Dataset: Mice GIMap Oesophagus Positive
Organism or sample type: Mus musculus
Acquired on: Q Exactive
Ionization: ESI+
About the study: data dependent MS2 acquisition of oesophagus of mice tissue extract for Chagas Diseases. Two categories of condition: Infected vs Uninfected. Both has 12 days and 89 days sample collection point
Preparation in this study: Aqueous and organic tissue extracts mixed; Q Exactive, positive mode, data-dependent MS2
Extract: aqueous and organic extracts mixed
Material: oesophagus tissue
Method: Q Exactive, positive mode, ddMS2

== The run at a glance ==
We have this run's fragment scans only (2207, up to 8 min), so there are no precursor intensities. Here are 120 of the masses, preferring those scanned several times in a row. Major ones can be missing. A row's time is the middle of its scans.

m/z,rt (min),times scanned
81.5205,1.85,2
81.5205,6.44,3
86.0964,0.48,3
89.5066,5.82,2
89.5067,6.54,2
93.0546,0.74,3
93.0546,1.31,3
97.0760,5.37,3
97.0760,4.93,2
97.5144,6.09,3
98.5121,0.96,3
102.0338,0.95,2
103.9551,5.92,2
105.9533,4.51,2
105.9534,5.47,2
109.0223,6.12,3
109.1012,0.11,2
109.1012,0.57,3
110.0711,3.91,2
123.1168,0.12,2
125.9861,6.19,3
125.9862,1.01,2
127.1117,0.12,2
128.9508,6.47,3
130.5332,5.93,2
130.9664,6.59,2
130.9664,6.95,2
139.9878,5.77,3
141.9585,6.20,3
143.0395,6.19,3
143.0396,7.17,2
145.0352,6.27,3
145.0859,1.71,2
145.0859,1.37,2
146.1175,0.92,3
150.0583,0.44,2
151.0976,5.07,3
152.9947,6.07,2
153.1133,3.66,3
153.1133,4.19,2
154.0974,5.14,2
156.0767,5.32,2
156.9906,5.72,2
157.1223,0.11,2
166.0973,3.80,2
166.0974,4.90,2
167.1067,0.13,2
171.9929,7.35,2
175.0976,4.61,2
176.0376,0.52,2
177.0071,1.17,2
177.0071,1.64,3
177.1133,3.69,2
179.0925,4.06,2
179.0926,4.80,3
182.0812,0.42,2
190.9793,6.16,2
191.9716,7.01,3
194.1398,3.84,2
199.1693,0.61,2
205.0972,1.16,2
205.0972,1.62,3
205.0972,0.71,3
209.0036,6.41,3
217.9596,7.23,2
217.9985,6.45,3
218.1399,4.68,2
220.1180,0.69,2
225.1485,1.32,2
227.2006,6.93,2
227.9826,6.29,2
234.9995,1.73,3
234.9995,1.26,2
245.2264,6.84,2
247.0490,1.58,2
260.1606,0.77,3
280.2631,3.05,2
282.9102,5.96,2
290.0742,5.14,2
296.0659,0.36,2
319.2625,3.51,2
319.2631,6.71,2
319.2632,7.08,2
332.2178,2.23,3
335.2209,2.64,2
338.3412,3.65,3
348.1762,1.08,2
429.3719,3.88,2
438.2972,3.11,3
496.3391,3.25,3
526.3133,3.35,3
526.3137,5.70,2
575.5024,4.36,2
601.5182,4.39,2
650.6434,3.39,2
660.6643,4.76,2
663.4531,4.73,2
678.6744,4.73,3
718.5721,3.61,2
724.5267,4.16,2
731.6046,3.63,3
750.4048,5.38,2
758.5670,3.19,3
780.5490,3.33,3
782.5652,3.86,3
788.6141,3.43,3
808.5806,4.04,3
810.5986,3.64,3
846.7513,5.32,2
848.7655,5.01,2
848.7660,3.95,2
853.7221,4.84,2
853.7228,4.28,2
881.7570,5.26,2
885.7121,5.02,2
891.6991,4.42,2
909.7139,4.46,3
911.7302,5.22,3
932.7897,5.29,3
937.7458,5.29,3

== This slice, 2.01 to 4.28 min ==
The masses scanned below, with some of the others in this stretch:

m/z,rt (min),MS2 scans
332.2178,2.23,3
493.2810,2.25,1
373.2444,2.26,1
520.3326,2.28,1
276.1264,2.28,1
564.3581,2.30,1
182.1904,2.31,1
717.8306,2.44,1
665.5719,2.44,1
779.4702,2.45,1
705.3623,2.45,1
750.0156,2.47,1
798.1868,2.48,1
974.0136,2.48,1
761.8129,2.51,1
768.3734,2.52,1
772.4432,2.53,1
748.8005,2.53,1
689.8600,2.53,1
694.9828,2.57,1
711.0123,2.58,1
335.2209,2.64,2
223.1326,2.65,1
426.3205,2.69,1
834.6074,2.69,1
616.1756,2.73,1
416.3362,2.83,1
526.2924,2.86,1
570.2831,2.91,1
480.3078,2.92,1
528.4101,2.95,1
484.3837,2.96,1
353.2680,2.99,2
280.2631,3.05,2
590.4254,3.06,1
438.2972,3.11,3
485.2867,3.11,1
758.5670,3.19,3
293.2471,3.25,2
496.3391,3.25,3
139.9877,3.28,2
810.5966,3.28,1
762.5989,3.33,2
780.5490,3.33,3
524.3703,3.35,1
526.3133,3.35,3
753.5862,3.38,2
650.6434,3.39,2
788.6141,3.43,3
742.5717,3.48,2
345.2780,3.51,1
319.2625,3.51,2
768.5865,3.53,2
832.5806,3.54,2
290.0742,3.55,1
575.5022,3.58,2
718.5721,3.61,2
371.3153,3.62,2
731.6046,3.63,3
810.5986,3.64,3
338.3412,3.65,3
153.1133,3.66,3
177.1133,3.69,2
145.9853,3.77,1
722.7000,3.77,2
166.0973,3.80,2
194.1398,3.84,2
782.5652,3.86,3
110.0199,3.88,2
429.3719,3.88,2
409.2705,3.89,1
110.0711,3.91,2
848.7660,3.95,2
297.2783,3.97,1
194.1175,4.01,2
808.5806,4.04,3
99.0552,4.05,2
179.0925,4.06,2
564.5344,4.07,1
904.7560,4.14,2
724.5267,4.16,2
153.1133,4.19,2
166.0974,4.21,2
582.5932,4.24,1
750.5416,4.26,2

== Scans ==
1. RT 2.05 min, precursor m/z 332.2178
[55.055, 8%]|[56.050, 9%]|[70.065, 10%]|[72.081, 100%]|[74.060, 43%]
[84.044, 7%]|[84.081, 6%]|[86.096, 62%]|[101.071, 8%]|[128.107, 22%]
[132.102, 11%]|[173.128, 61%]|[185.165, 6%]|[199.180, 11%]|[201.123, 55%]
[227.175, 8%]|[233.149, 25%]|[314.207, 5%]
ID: C15H30N3O5+; most likely C15H29N3O5 as [M+H]+. No structure assigned. (p = 0.97). Likely class: Polypeptides.
Peak formulas, by exact mass: 314.207: C15H28N3O4+; 233.149: C10H21N2O4+; 227.175: C12H23N2O2+; 201.123: C9H17N2O3+; 199.180: C11H23N2O+; 185.165: C10H21N2O+; 173.128: C8H17N2O2+; 132.102: C6H14NO2+; 128.107: C7H14NO+; 101.071: C4H9N2O+; 86.096: C5H12N+; 84.081: C5H10N+; 84.044: C4H6NO+; 74.060: C3H8NO+; 72.081: C4H10N+; 70.065: C4H8N+; 56.050: C3H6N+; 55.055: C4H7+
Candidates for C15H29N3O5 [M+H]+, with the chance of each: Leu-Thr-Val, CC(C)CC(N)C(=O)NC(C(=O)NC(C(=O)O)C(C)C)C(C)O (7%); Val-Thr-Leu, CC(C)CC(NC(=O)C(NC(=O)C(N)C(C)C)C(C)O)C(=O)O (7%); not listed (86%)

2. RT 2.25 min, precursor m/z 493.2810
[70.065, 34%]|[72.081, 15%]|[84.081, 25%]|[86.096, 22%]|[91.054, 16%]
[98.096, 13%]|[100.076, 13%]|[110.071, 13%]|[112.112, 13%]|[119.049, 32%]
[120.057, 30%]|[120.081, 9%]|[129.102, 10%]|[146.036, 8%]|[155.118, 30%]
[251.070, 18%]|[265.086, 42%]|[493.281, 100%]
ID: Ion formula probably C28H37N4O4+. (p = 0.55).
Peak formulas, by exact mass: 493.281: precursor; 265.086: C17H13O3+; 251.070: C16H11O3+; 155.118: C8H15N2O+; 146.036: C9H6O2+•; 129.102: C6H13N2O+; 120.081: C8H10N+; 120.057: C8H8O+•; 119.049: C8H7O+; 112.112: C7H14N+; 110.071: C5H8N3+; 100.076: C5H10NO+; 98.096: C6H12N+; 91.054: C7H7+; 86.096: C5H12N+; 84.081: C5H10N+; 72.081: C4H10N+; 70.065: C4H8N+
Candidates for C28H36N4O4 [M+H]+, with the chance of each: O=C1C2c3cc(ccc3OC2c2ccc(O)cc2)C2CC(O)=NCCCN1CCCCNCCCN2 (18%); O=C1CC2NCCCNCCCCN(CCCN1)C(=O)C=Cc1ccc(O)c(c1)Oc1ccc2cc1 (14%); O=C1CC2NCCCNCCCCN(CCCN1)C(=O)C1c3c(cccc32)OC1c1ccc(O)cc1 (4%); not listed (64%)

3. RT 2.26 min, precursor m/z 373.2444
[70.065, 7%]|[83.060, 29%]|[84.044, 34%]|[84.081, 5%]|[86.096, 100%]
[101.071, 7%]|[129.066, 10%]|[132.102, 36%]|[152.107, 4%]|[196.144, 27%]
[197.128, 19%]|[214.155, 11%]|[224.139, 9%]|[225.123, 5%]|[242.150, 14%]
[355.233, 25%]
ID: C17H33N4O5+; most likely C17H32N4O5 as [M+H]+. No structure assigned. (p = 1.00).
Peak formulas, by exact mass: 355.233: C17H31N4O4+; 242.150: C11H20N3O3+; 225.123: C11H17N2O3+; 224.139: C11H18N3O2+; 214.155: C10H20N3O2+; 197.128: C10H17N2O2+; 196.144: C10H18N3O+; 152.107: C9H14NO+; 132.102: C6H14NO2+; 129.066: C5H9N2O2+; 101.071: C4H9N2O+; 86.096: C5H12N+; 84.081: C5H10N+; 84.044: C4H6NO+; 83.060: C4H7N2+; 70.065: C4H8N+
Candidates for C17H32N4O5 [M+H]+, with the chance of each: Gln-Ile-Leu, CCC(C)C(NC(=O)C(N)CCC(N)=O)C(=O)NC(CC(C)C)C(=O)O (8%); Gln-Leu-Ile, CCC(C)C(NC(=O)C(CC(C)C)NC(=O)C(N)CCC(N)=O)C(=O)O (5%); Gln-Leu-Leu, CC(C)CC(NC(=O)C(CC(C)C)NC(=O)C(N)CCC(N)=O)C(=O)O (5%); not listed (82%)

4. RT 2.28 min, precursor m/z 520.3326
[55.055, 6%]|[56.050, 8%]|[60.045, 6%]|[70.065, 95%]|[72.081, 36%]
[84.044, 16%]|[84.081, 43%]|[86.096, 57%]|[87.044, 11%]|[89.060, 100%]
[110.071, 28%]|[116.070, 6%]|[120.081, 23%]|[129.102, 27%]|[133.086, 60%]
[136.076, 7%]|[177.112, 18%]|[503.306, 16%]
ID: Ion formula probably C22H50NO12+. (p = 0.81). Likely class: Organooxygen compounds.
Peak formulas, by exact mass: 503.306: C22H47O12+; 177.112: C8H17O4+; 133.086: C6H13O3+; 89.060: C4H9O2+; 87.044: C4H7O2+; 55.055: C4H7+

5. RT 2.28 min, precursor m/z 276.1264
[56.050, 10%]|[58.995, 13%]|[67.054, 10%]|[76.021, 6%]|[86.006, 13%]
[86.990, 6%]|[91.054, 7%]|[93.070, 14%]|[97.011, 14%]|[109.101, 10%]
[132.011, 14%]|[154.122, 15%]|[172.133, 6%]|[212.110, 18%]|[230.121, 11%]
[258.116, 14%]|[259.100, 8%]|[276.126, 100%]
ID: Tentatively 2-(7-carboxyheptyl)-1,3-thiazolidine-4-carboxylic acid, O=C(O)CCCCCCCC1NC(C(=O)O)CS1 (C12H21NO4S, [M+H]+). (p = 0.68). Likely class: Carboxylic acids and derivatives.
Peak formulas, by exact mass: 276.126: precursor; 259.100: C12H19O4S+; 258.116: C12H20NO3S+; 230.121: C11H20NO2S+; 212.110: C11H18NOS+; 172.133: C9H18NO2+; 154.122: C9H16NO+; 132.011: C4H6NO2S+; 109.101: C8H13+; 97.011: C5H5S+; 93.070: C7H9+; 91.054: C7H7+; 86.990: C3H3OS+; 86.006: C3H4NS+; 76.021: C2H6NS+; 67.054: C5H7+; 58.995: C2H3S+; 56.050: C3H6N+
Candidates for C12H21NO4S [M+H]+, with the chance of each: 2-(7-carboxyheptyl)-1,3-thiazolidine-4-carboxylic acid, O=C(O)CCCCCCCC1NC(C(=O)O)CS1 (68%); not listed (32%)

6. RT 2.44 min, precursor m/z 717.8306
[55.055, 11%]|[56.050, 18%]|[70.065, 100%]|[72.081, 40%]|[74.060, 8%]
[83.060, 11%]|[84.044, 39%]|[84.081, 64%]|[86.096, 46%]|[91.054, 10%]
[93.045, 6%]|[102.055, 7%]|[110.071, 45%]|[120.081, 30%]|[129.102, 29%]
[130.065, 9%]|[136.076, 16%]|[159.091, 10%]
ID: By mass alone: 159.091 C10H11N2+, 136.076 C8H10NO+, 130.065 C9H8N+, 129.102 C6H13N2O+, 120.081 C8H10N+, 110.071 C5H8N3+, 102.055 C4H8NO2+, 93.045 C5H5N2+, 91.054 C7H7+, 86.096 C5H12N+, 84.081 C5H10N+, 84.044 C4H6NO+, 83.060 C4H7N2+, 74.060 C3H8NO+, 72.081 C4H10N+, 70.065 C4H8N+, 56.050 C3H6N+, 55.055 C4H7+. Commonly read as 136.076 (tyrosine immonium), 120.081 (phenylalanine immonium), 110.071 (histidine immonium), though other structures fit. No confident formula. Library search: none.

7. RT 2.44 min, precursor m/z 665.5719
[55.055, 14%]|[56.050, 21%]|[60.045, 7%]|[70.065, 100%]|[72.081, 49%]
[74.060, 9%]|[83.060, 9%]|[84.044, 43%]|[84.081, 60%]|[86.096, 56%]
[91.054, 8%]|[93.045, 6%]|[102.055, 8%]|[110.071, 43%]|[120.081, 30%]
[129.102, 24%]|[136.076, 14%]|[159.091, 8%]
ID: By mass alone: 159.091 C10H11N2+, 136.076 C8H10NO+, 129.102 C6H13N2O+, 120.081 C8H10N+, 110.071 C5H8N3+, 102.055 C4H8NO2+, 93.045 C5H5N2+, 91.054 C7H7+, 86.096 C5H12N+, 84.081 C5H10N+, 84.044 C4H6NO+, 83.060 C4H7N2+, 74.060 C3H8NO+, 72.081 C4H10N+, 70.065 C4H8N+, 60.045 C2H6NO+, 56.050 C3H6N+, 55.055 C4H7+. Commonly read as 120.081 (phenylalanine immonium), 110.071 (histidine immonium), 86.096 (leucine or isoleucine immonium), though other structures fit. No confident formula. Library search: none.

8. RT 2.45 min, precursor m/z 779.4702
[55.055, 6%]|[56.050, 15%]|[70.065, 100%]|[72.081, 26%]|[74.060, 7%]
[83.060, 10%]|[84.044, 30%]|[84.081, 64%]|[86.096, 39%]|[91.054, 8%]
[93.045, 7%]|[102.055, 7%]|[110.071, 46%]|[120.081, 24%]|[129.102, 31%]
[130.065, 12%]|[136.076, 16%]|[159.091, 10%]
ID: By mass alone: 159.091 C10H11N2+, 136.076 C8H10NO+, 130.065 C9H8N+, 129.102 C6H13N2O+, 120.081 C8H10N+, 110.071 C5H8N3+, 102.055 C4H8NO2+, 93.045 C5H5N2+, 91.054 C7H7+, 86.096 C5H12N+, 84.081 C5H10N+, 84.044 C4H6NO+, 83.060 C4H7N2+, 74.060 C3H8NO+, 72.081 C4H10N+, 70.065 C4H8N+, 56.050 C3H6N+, 55.055 C4H7+. Commonly read as 136.076 (tyrosine immonium), 120.081 (phenylalanine immonium), 110.071 (histidine immonium), though other structures fit. No confident formula. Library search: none.

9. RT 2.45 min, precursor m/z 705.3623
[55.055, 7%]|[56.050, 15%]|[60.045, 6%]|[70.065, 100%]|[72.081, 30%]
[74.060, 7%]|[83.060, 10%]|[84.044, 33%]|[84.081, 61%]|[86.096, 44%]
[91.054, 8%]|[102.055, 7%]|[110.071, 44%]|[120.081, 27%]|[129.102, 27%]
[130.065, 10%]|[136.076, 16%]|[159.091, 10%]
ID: By mass alone: 159.091 C10H11N2+, 136.076 C8H10NO+, 130.065 C9H8N+, 129.102 C6H13N2O+, 120.081 C8H10N+, 110.071 C5H8N3+, 102.055 C4H8NO2+, 91.054 C7H7+, 86.096 C5H12N+, 84.081 C5H10N+, 84.044 C4H6NO+, 83.060 C4H7N2+, 74.060 C3H8NO+, 72.081 C4H10N+, 70.065 C4H8N+, 60.045 C2H6NO+, 56.050 C3H6N+, 55.055 C4H7+. Commonly read as 136.076 (tyrosine immonium), 120.081 (phenylalanine immonium), 110.071 (histidine immonium), though other structures fit. No confident formula. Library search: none.

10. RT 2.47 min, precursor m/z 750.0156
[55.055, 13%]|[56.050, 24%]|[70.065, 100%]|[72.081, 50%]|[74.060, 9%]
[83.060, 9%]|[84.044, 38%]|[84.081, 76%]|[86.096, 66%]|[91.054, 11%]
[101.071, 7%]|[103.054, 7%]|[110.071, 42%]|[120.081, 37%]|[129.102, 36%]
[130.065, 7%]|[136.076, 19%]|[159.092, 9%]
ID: By mass alone: 159.092 C10H11N2+, 136.076 C8H10NO+, 130.065 C9H8N+, 129.102 C6H13N2O+, 120.081 C8H10N+, 110.071 C5H8N3+, 103.054 C8H7+, 101.071 C4H9N2O+, 91.054 C7H7+, 86.096 C5H12N+, 84.081 C5H10N+, 84.044 C4H6NO+, 83.060 C4H7N2+, 74.060 C3H8NO+, 72.081 C4H10N+, 70.065 C4H8N+, 56.050 C3H6N+, 55.055 C4H7+. Commonly read as 136.076 (tyrosine immonium), 120.081 (phenylalanine immonium), 110.071 (histidine immonium), though other structures fit. No confident formula. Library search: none.

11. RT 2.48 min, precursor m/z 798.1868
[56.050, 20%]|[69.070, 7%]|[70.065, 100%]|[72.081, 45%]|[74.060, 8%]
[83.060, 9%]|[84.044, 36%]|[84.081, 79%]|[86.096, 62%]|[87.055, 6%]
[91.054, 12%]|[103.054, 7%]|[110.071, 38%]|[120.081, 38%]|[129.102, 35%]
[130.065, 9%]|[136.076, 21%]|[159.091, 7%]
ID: By mass alone: 159.091 C10H11N2+, 136.076 C8H10NO+, 130.065 C9H8N+, 129.102 C6H13N2O+, 120.081 C8H10N+, 110.071 C5H8N3+, 103.054 C8H7+, 91.054 C7H7+, 87.055 C3H7N2O+, 86.096 C5H12N+, 84.081 C5H10N+, 84.044 C4H6NO+, 83.060 C4H7N2+, 74.060 C3H8NO+, 72.081 C4H10N+, 70.065 C4H8N+, 69.070 C5H9+, 56.050 C3H6N+. Commonly read as 136.076 (tyrosine immonium), 120.081 (phenylalanine immonium), 110.071 (histidine immonium), though other structures fit. No confident formula. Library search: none.

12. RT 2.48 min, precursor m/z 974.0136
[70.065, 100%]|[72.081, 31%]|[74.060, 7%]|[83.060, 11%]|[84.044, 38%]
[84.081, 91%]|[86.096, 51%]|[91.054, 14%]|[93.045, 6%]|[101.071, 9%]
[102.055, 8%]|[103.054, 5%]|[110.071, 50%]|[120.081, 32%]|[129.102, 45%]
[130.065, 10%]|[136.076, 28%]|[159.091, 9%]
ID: By mass alone: 159.091 C10H11N2+, 136.076 C8H10NO+, 130.065 C9H8N+, 129.102 C6H13N2O+, 120.081 C8H10N+, 110.071 C5H8N3+, 103.054 C8H7+, 102.055 C4H8NO2+, 101.071 C4H9N2O+, 93.045 C5H5N2+, 91.054 C7H7+, 86.096 C5H12N+, 84.081 C5H10N+, 84.044 C4H6NO+, 83.060 C4H7N2+, 74.060 C3H8NO+, 72.081 C4H10N+, 70.065 C4H8N+. Commonly read as 136.076 (tyrosine immonium), 120.081 (phenylalanine immonium), 110.071 (histidine immonium), though other structures fit. No confident formula. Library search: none.

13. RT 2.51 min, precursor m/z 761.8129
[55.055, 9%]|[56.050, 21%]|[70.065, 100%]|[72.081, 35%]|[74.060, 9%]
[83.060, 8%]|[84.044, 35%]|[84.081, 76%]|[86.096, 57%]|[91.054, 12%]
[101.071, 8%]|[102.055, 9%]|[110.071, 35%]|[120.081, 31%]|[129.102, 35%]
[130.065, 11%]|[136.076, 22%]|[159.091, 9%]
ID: By mass alone: 159.091 C10H11N2+, 136.076 C8H10NO+, 130.065 C9H8N+, 129.102 C6H13N2O+, 120.081 C8H10N+, 110.071 C5H8N3+, 102.055 C4H8NO2+, 101.071 C4H9N2O+, 91.054 C7H7+, 86.096 C5H12N+, 84.081 C5H10N+, 84.044 C4H6NO+, 83.060 C4H7N2+, 74.060 C3H8NO+, 72.081 C4H10N+, 70.065 C4H8N+, 56.050 C3H6N+, 55.055 C4H7+. Commonly read as 136.076 (tyrosine immonium), 120.081 (phenylalanine immonium), 110.071 (histidine immonium), though other structures fit. No confident formula. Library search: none.

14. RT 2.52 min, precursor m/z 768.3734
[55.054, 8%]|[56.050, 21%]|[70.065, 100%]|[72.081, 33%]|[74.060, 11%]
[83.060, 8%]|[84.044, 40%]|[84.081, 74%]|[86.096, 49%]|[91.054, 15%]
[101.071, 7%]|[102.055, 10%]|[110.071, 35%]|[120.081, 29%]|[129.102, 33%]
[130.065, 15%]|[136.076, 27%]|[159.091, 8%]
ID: By mass alone: 159.091 C10H11N2+, 136.076 C8H10NO+, 130.065 C9H8N+, 120.081 C8H10N+, 110.071 C5H8N3+, 102.055 C4H8NO2+, 101.071 C4H9N2O+, 91.054 C7H7+, 86.096 C5H12N+, 84.081 C5H10N+, 84.044 C4H6NO+, 83.060 C4H7N2+, 74.060 C3H8NO+, 72.081 C4H10N+, 70.065 C4H8N+, 56.050 C3H6N+, 55.054 C4H7+. Commonly read as 136.076 (tyrosine immonium), 120.081 (phenylalanine immonium), 110.071 (histidine immonium), though other structures fit. No confident formula. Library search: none.

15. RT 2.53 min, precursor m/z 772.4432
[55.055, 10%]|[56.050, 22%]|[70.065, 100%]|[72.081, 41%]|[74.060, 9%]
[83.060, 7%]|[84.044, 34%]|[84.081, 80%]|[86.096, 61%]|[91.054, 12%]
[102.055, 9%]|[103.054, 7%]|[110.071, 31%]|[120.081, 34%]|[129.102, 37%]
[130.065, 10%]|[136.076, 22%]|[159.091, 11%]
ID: By mass alone: 159.091 C10H11N2+, 136.076 C8H10NO+, 130.065 C9H8N+, 129.102 C6H13N2O+, 120.081 C8H10N+, 110.071 C5H8N3+, 103.054 C8H7+, 102.055 C4H8NO2+, 91.054 C7H7+, 86.096 C5H12N+, 84.081 C5H10N+, 84.044 C4H6NO+, 83.060 C4H7N2+, 74.060 C3H8NO+, 72.081 C4H10N+, 70.065 C4H8N+, 56.050 C3H6N+, 55.055 C4H7+. Commonly read as 136.076 (tyrosine immonium), 120.081 (phenylalanine immonium), 110.071 (histidine immonium), though other structures fit. No confident formula. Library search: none.

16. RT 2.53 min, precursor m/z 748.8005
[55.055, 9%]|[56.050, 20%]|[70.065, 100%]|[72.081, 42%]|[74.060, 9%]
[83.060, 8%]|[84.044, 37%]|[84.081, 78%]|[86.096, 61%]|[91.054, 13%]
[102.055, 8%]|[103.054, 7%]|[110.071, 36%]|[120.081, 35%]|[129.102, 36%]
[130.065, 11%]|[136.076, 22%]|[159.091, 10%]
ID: By mass alone: 159.091 C10H11N2+, 136.076 C8H10NO+, 130.065 C9H8N+, 129.102 C6H13N2O+, 120.081 C8H10N+, 110.071 C5H8N3+, 103.054 C8H7+, 102.055 C4H8NO2+, 91.054 C7H7+, 86.096 C5H12N+, 84.081 C5H10N+, 84.044 C4H6NO+, 83.060 C4H7N2+, 74.060 C3H8NO+, 72.081 C4H10N+, 70.065 C4H8N+, 56.050 C3H6N+, 55.055 C4H7+. Commonly read as 136.076 (tyrosine immonium), 120.081 (phenylalanine immonium), 110.071 (histidine immonium), though other structures fit. Formula candidates: C49H102N3O+, score 0.19. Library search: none.

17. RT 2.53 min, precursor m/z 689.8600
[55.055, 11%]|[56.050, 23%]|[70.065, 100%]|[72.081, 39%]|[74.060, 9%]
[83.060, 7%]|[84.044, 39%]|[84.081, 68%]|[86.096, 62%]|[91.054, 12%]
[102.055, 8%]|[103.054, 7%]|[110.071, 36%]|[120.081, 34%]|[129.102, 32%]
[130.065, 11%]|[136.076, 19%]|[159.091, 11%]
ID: By mass alone: 159.091 C10H11N2+, 136.076 C8H10NO+, 130.065 C9H8N+, 129.102 C6H13N2O+, 120.081 C8H10N+, 110.071 C5H8N3+, 103.054 C8H7+, 102.055 C4H8NO2+, 91.054 C7H7+, 86.096 C5H12N+, 84.081 C5H10N+, 84.044 C4H6NO+, 83.060 C4H7N2+, 74.060 C3H8NO+, 72.081 C4H10N+, 70.065 C4H8N+, 56.050 C3H6N+, 55.055 C4H7+. Commonly read as 136.076 (tyrosine immonium), 120.081 (phenylalanine immonium), 110.071 (histidine immonium), though other structures fit. No confident formula. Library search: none.

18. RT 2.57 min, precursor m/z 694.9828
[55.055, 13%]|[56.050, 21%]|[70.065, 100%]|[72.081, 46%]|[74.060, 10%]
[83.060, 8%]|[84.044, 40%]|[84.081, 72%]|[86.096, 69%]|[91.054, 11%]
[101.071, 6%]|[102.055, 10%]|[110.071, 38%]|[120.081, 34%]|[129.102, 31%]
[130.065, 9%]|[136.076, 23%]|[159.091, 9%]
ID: By mass alone: 159.091 C10H11N2+, 136.076 C8H10NO+, 130.065 C9H8N+, 129.102 C6H13N2O+, 120.081 C8H10N+, 110.071 C5H8N3+, 102.055 C4H8NO2+, 101.071 C4H9N2O+, 91.054 C7H7+, 86.096 C5H12N+, 84.081 C5H10N+, 84.044 C4H6NO+, 83.060 C4H7N2+, 74.060 C3H8NO+, 72.081 C4H10N+, 70.065 C4H8N+, 56.050 C3H6N+, 55.055 C4H7+. Commonly read as 136.076 (tyrosine immonium), 120.081 (phenylalanine immonium), 110.071 (histidine immonium), though other structures fit. No confident formula. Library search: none.

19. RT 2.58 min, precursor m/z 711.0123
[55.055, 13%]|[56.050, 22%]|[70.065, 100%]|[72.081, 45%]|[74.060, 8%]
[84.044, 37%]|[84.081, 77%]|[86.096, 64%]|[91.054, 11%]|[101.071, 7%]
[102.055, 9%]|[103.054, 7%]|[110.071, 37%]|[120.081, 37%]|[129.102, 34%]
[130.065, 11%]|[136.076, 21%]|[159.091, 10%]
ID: By mass alone: 159.091 C10H11N2+, 136.076 C8H10NO+, 130.065 C9H8N+, 129.102 C6H13N2O+, 120.081 C8H10N+, 110.071 C5H8N3+, 103.054 C8H7+, 102.055 C4H8NO2+, 101.071 C4H9N2O+, 91.054 C7H7+, 86.096 C5H12N+, 84.081 C5H10N+, 84.044 C4H6NO+, 74.060 C3H8NO+, 72.081 C4H10N+, 70.065 C4H8N+, 56.050 C3H6N+, 55.055 C4H7+. Commonly read as 136.076 (tyrosine immonium), 120.081 (phenylalanine immonium), 110.071 (histidine immonium), though other structures fit. No confident formula. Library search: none.

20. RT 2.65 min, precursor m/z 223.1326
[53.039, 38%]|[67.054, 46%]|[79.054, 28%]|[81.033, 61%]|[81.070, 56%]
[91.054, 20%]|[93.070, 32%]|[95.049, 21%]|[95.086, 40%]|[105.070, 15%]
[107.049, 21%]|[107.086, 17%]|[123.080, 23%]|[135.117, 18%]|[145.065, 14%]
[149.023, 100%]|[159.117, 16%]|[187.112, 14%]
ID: Composition C13H19O3+; not identified further. (p = 1.00).
Peak formulas, by exact mass: 187.112: C13H15O+; 159.117: C12H15+; 145.065: C10H9O+; 135.117: C10H15+; 123.080: C8H11O+; 107.086: C8H11+; 107.049: C7H7O+; 105.070: C8H9+; 95.086: C7H11+; 95.049: C6H7O+; 93.070: C7H9+; 91.054: C7H7+; 81.070: C6H9+; 81.033: C5H5O+; 79.054: C6H7+; 67.054: C5H7+; 53.039: C4H5+

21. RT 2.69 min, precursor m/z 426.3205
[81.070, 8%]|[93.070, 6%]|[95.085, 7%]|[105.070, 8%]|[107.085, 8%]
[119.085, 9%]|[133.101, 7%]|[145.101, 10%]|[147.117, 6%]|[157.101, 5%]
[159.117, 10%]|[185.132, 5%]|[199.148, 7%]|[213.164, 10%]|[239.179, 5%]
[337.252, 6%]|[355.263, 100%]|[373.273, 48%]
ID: Neutral formula C24H40O5 ([M+NH4]+); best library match cholic acid, SMILES CC(CCC(=O)O)C1CCC2C3C(O)CC4CC(O)CCC4(C)C3CC(O)C12C. Stereochemistry is not determined.
Peak formulas, by exact mass: 373.273: C24H37O3+; 355.263: C24H35O2+; 337.252: C24H33O+; 213.164: C16H21+; 199.148: C15H19+; 185.132: C14H17+; 159.117: C12H15+; 157.101: C12H13+; 147.117: C11H15+; 145.101: C11H13+; 133.101: C10H13+; 119.085: C9H11+; 107.085: C8H11+; 105.070: C8H9+; 95.085: C7H11+; 93.070: C7H9+; 81.070: C6H9+

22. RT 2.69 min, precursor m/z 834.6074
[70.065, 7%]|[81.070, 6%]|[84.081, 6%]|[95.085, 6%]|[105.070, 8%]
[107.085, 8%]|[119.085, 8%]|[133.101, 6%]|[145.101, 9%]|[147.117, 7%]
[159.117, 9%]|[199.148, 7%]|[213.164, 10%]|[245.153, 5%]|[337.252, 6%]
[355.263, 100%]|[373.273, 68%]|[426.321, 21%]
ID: Elutes with scan 21, and the two masses fit one molecule, C24H40O5, as [M+NH4]+ there and [2M+NH4]+ here. Tentatively cholic acid, CC(CCC(=O)O)C1CCC2C3C(O)CC4CC(O)CCC4(C)C3CC(O)C12C (C24H40O5, [2M+NH4]+). (p = 0.53). Likely class: Steroids and steroid derivatives. Another ion of the same compound would help confirm this.
Peak formulas, by exact mass: 426.321: C24H44NO5+; 373.273: C24H37O3+; 355.263: C24H35O2+; 337.252: C24H33O+; 245.153: C16H21O2+; 213.164: C16H21+; 199.148: C15H19+; 159.117: C12H15+; 147.117: C11H15+; 145.101: C11H13+; 133.101: C10H13+; 119.085: C9H11+; 107.085: C8H11+; 105.070: C8H9+; 95.085: C7H11+; 84.081: C5H10N+; 81.070: C6H9+; 70.065: C4H8N+

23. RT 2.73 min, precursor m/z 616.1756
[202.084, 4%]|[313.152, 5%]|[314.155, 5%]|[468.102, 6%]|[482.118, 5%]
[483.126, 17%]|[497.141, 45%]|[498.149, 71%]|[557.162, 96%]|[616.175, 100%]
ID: Formula candidates: C28H30N3O13+, score 0.14. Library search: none.

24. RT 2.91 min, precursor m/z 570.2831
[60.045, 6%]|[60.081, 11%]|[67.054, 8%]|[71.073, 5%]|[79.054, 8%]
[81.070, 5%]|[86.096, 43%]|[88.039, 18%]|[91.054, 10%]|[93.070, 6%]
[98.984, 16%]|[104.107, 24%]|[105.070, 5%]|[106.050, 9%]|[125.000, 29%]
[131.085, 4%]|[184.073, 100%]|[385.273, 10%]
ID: By mass alone: 106.050 C3H8NO3+, 105.070 C8H9+, 104.107 C5H14NO+, 93.070 C7H9+, 91.054 C7H7+, 88.039 C3H6NO2+, 86.096 C5H12N+, 81.070 C6H9+, 79.054 C6H7+, 67.054 C5H7+, 60.081 C3H10N+, 60.045 C2H6NO+. Commonly read as 104.107 (choline), though other structures fit. Formula candidates: C28H45NO9P+, score 0.45. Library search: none.

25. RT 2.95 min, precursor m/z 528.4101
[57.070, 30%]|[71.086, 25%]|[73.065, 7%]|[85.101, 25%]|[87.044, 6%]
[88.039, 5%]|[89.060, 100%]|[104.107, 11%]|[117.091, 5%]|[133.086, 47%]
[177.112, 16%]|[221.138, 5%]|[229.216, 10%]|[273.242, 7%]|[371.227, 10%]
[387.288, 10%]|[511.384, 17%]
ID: [M+NH4]+ of C26H54O9; a weak lead is CCCCCCCCCCOCCOCCOCCOCCOCCOCCOCCOCCO or something close to it. (p = 0.70). Likely class: Organooxygen compounds.
Peak formulas, by exact mass: 511.384: C26H55O9+; 371.227: C16H35O9+; 273.242: C16H33O3+; 229.216: C14H29O2+; 221.138: C10H21O5+; 177.112: C8H17O4+; 133.086: C6H13O3+; 117.091: C6H13O2+; 89.060: C4H9O2+; 87.044: C4H7O2+; 85.101: C6H13+; 73.065: C4H9O+; 71.086: C5H11+; 57.070: C4H9+

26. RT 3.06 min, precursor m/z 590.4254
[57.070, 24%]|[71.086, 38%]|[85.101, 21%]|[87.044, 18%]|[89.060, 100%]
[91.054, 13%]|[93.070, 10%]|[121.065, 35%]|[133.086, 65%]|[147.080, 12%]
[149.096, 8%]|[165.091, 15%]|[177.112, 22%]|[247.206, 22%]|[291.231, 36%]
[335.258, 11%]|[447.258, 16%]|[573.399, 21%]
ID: [M+NH4]+ of C31H56O9; a weak lead is CCCCCCCCCc1ccc(OCCOCCOCCOCCOCCOCCOCCOCCO)cc1 or something close to it. (p = 0.52). Likely class: Phenol ethers.
Peak formulas, by exact mass: 573.399: C31H57O9+; 447.258: C22H39O9+; 291.231: C19H31O2+; 247.206: C17H27O+; 165.091: C10H13O2+; 149.096: C10H13O+; 147.080: C10H11O+; 121.065: C8H9O+; 93.070: C7H9+; 91.054: C7H7+; 87.044: C4H7O2+; 85.101: C6H13+; 71.086: C5H11+; 57.070: C4H9+
Candidates for C31H56O9 [M+NH4]+, with the chance of each: CCCCCCCCCc1ccc(OCCOCCOCCOCCOCCOCCOCCOCCO)cc1 (30%); CCCCCCC(C)(C)c1ccc(OCCOCCOCCOCCOCCOCCOCCOCCO)cc1 (20%); not listed (50%)

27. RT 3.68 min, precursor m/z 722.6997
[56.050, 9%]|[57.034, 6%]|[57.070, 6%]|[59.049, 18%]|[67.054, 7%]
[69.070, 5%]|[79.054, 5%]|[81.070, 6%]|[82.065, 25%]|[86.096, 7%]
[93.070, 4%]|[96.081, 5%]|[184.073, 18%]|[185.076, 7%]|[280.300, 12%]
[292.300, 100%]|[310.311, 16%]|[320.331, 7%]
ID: C46H92NO4+; most likely C46H91NO4 as [M+H]+. No structure assigned. (p = 0.88).
Peak formulas, by exact mass: 320.331: C22H42N+; 310.311: C20H40NO+; 292.300: C20H38N+; 280.300: C19H38N+; 96.081: C6H10N+; 93.070: C7H9+; 86.096: C5H12N+; 82.065: C5H8N+; 81.070: C6H9+; 79.054: C6H7+; 69.070: C5H9+; 67.054: C5H7+; 59.049: C3H7O+; 57.070: C4H9+; 57.034: C3H5O+; 56.050: C3H6N+

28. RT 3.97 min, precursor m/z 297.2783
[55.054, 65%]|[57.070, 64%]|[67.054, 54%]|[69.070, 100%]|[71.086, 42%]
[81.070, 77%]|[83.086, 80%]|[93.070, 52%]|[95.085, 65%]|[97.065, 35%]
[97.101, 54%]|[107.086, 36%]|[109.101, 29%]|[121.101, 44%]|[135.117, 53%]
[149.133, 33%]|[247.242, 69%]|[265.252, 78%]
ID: Tentatively the lipid FA 18:1 methyl ester (C19H36O2, [M+H]+). (p = 0.64).
Peak formulas, by exact mass: 265.252: C18H33O+; 247.242: C18H31+; 149.133: C11H17+; 135.117: C10H15+; 121.101: C9H13+; 109.101: C8H13+; 107.086: C8H11+; 97.101: C7H13+; 97.065: C6H9O+; 95.085: C7H11+; 93.070: C7H9+; 83.086: C6H11+; 81.070: C6H9+; 71.086: C5H11+; 69.070: C5H9+; 67.054: C5H7+; 57.070: C4H9+; 55.054: C4H7+

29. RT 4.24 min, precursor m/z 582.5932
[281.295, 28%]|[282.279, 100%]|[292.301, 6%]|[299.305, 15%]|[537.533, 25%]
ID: [M+NH4]+ of C36H72N2O2; a weak lead is N-[2-(hexadecanoylamino)ethyl]octadecanamide, CCCCCCCCCCCCCCCCCC(=O)NCCNC(=O)CCCCCCCCCCCCCCC or something close to it. (p = 0.64).
Peak formulas, by exact mass: 537.533: C34H69N2O2+; 299.305: C18H39N2O+; 282.279: C18H36NO+; 281.295: C18H37N2+

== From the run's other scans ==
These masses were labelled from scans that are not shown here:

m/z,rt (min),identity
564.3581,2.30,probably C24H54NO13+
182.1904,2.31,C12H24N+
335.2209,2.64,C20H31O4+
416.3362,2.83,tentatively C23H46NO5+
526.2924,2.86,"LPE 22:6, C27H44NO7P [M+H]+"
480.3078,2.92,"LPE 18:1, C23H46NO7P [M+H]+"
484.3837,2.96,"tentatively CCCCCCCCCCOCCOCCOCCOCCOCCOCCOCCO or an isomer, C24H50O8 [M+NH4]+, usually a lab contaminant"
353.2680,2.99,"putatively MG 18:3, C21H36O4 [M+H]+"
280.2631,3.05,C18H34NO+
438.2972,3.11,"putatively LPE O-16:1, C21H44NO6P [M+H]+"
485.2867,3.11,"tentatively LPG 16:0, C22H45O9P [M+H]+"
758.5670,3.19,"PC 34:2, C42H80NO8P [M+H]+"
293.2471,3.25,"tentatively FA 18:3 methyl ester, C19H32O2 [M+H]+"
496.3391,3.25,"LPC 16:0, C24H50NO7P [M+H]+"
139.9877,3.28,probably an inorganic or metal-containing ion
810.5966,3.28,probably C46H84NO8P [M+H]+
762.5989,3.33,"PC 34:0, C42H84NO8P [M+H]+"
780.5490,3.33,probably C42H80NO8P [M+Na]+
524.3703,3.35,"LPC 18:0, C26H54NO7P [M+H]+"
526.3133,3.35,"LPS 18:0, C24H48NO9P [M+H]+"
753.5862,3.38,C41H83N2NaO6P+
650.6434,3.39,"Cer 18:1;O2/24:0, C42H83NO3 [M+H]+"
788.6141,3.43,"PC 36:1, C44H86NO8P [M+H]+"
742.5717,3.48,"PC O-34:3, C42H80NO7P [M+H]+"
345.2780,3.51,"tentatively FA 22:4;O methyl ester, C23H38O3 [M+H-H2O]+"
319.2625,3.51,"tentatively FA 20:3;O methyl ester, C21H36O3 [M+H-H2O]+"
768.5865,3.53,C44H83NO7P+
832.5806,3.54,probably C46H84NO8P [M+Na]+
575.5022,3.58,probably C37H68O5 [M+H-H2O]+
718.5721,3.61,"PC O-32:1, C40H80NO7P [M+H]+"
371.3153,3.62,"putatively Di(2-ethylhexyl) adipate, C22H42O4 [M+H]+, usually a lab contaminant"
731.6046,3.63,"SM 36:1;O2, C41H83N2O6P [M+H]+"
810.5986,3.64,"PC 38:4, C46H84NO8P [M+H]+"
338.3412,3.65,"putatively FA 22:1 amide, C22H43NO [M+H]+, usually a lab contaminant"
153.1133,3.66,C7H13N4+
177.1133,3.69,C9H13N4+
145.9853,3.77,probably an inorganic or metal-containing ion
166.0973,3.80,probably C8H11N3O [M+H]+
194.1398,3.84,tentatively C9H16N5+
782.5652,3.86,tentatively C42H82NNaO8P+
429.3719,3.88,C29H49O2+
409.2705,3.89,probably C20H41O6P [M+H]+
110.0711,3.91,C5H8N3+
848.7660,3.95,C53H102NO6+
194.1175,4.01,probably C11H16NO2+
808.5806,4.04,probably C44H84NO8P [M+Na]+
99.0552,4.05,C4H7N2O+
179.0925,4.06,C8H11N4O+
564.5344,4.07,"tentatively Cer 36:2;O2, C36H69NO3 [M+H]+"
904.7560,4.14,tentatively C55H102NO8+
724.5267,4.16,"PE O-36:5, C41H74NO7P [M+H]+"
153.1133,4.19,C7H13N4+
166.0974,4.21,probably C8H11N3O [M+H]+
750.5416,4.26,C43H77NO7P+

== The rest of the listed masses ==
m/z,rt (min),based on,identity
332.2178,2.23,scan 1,probably C15H29N3O5 [M+H]+
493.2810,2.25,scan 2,tentatively C28H37N4O4+
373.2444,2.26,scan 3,probably C17H32N4O5 [M+H]+
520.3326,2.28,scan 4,tentatively C22H50NO12+
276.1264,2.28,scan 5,"tentatively 2-(7-carboxyheptyl)-1,3-thiazolidine-4-carboxylic acid, C12H21NO4S [M+H]+"
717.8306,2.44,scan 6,not assigned
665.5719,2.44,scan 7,not assigned
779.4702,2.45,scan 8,not assigned
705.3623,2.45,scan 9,not assigned
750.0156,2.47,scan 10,not assigned
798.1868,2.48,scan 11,not assigned
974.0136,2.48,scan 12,not assigned
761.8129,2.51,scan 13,not assigned
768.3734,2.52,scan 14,not assigned
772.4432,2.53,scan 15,not assigned
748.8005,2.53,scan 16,not assigned
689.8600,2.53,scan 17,not assigned
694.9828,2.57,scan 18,not assigned
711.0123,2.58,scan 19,not assigned
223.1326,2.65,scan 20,C13H19O3+
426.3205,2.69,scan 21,"putatively cholic acid, C24H40O5 [M+NH4]+"
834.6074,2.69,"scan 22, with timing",probably [2M+NH4]+ of the molecule that gives 426.3205 (putatively cholic acid)
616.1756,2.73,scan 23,not assigned
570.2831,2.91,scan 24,not assigned
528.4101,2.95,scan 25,"tentatively CCCCCCCCCCOCCOCCOCCOCCOCCOCCOCCOCCO or an isomer, C26H54O9 [M+NH4]+, usually a lab contaminant"
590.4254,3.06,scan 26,"tentatively CCCCCCCCCc1ccc(OCCOCCOCCOCCOCCOCCOCCOCCO)cc1 or an isomer, C31H56O9 [M+NH4]+, usually a lab contaminant"
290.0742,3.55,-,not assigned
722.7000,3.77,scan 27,probably C46H91NO4 [M+H]+
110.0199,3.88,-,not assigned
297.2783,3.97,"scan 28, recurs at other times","tentatively FA 18:1 methyl ester, C19H36O2 [M+H]+ (perhaps background, or a peak's tail)"
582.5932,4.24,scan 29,"tentatively N-[2-(hexadecanoylamino)ethyl]octadecanamide or an isomer, C36H72N2O2 [M+NH4]+, usually a lab contaminant"

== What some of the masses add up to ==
- At 2.69 min, 2 masses probably come from one molecule, putatively cholic acid (C24H40O5): 426.3205 [M+NH4]+ and 834.6074 [2M+NH4]+.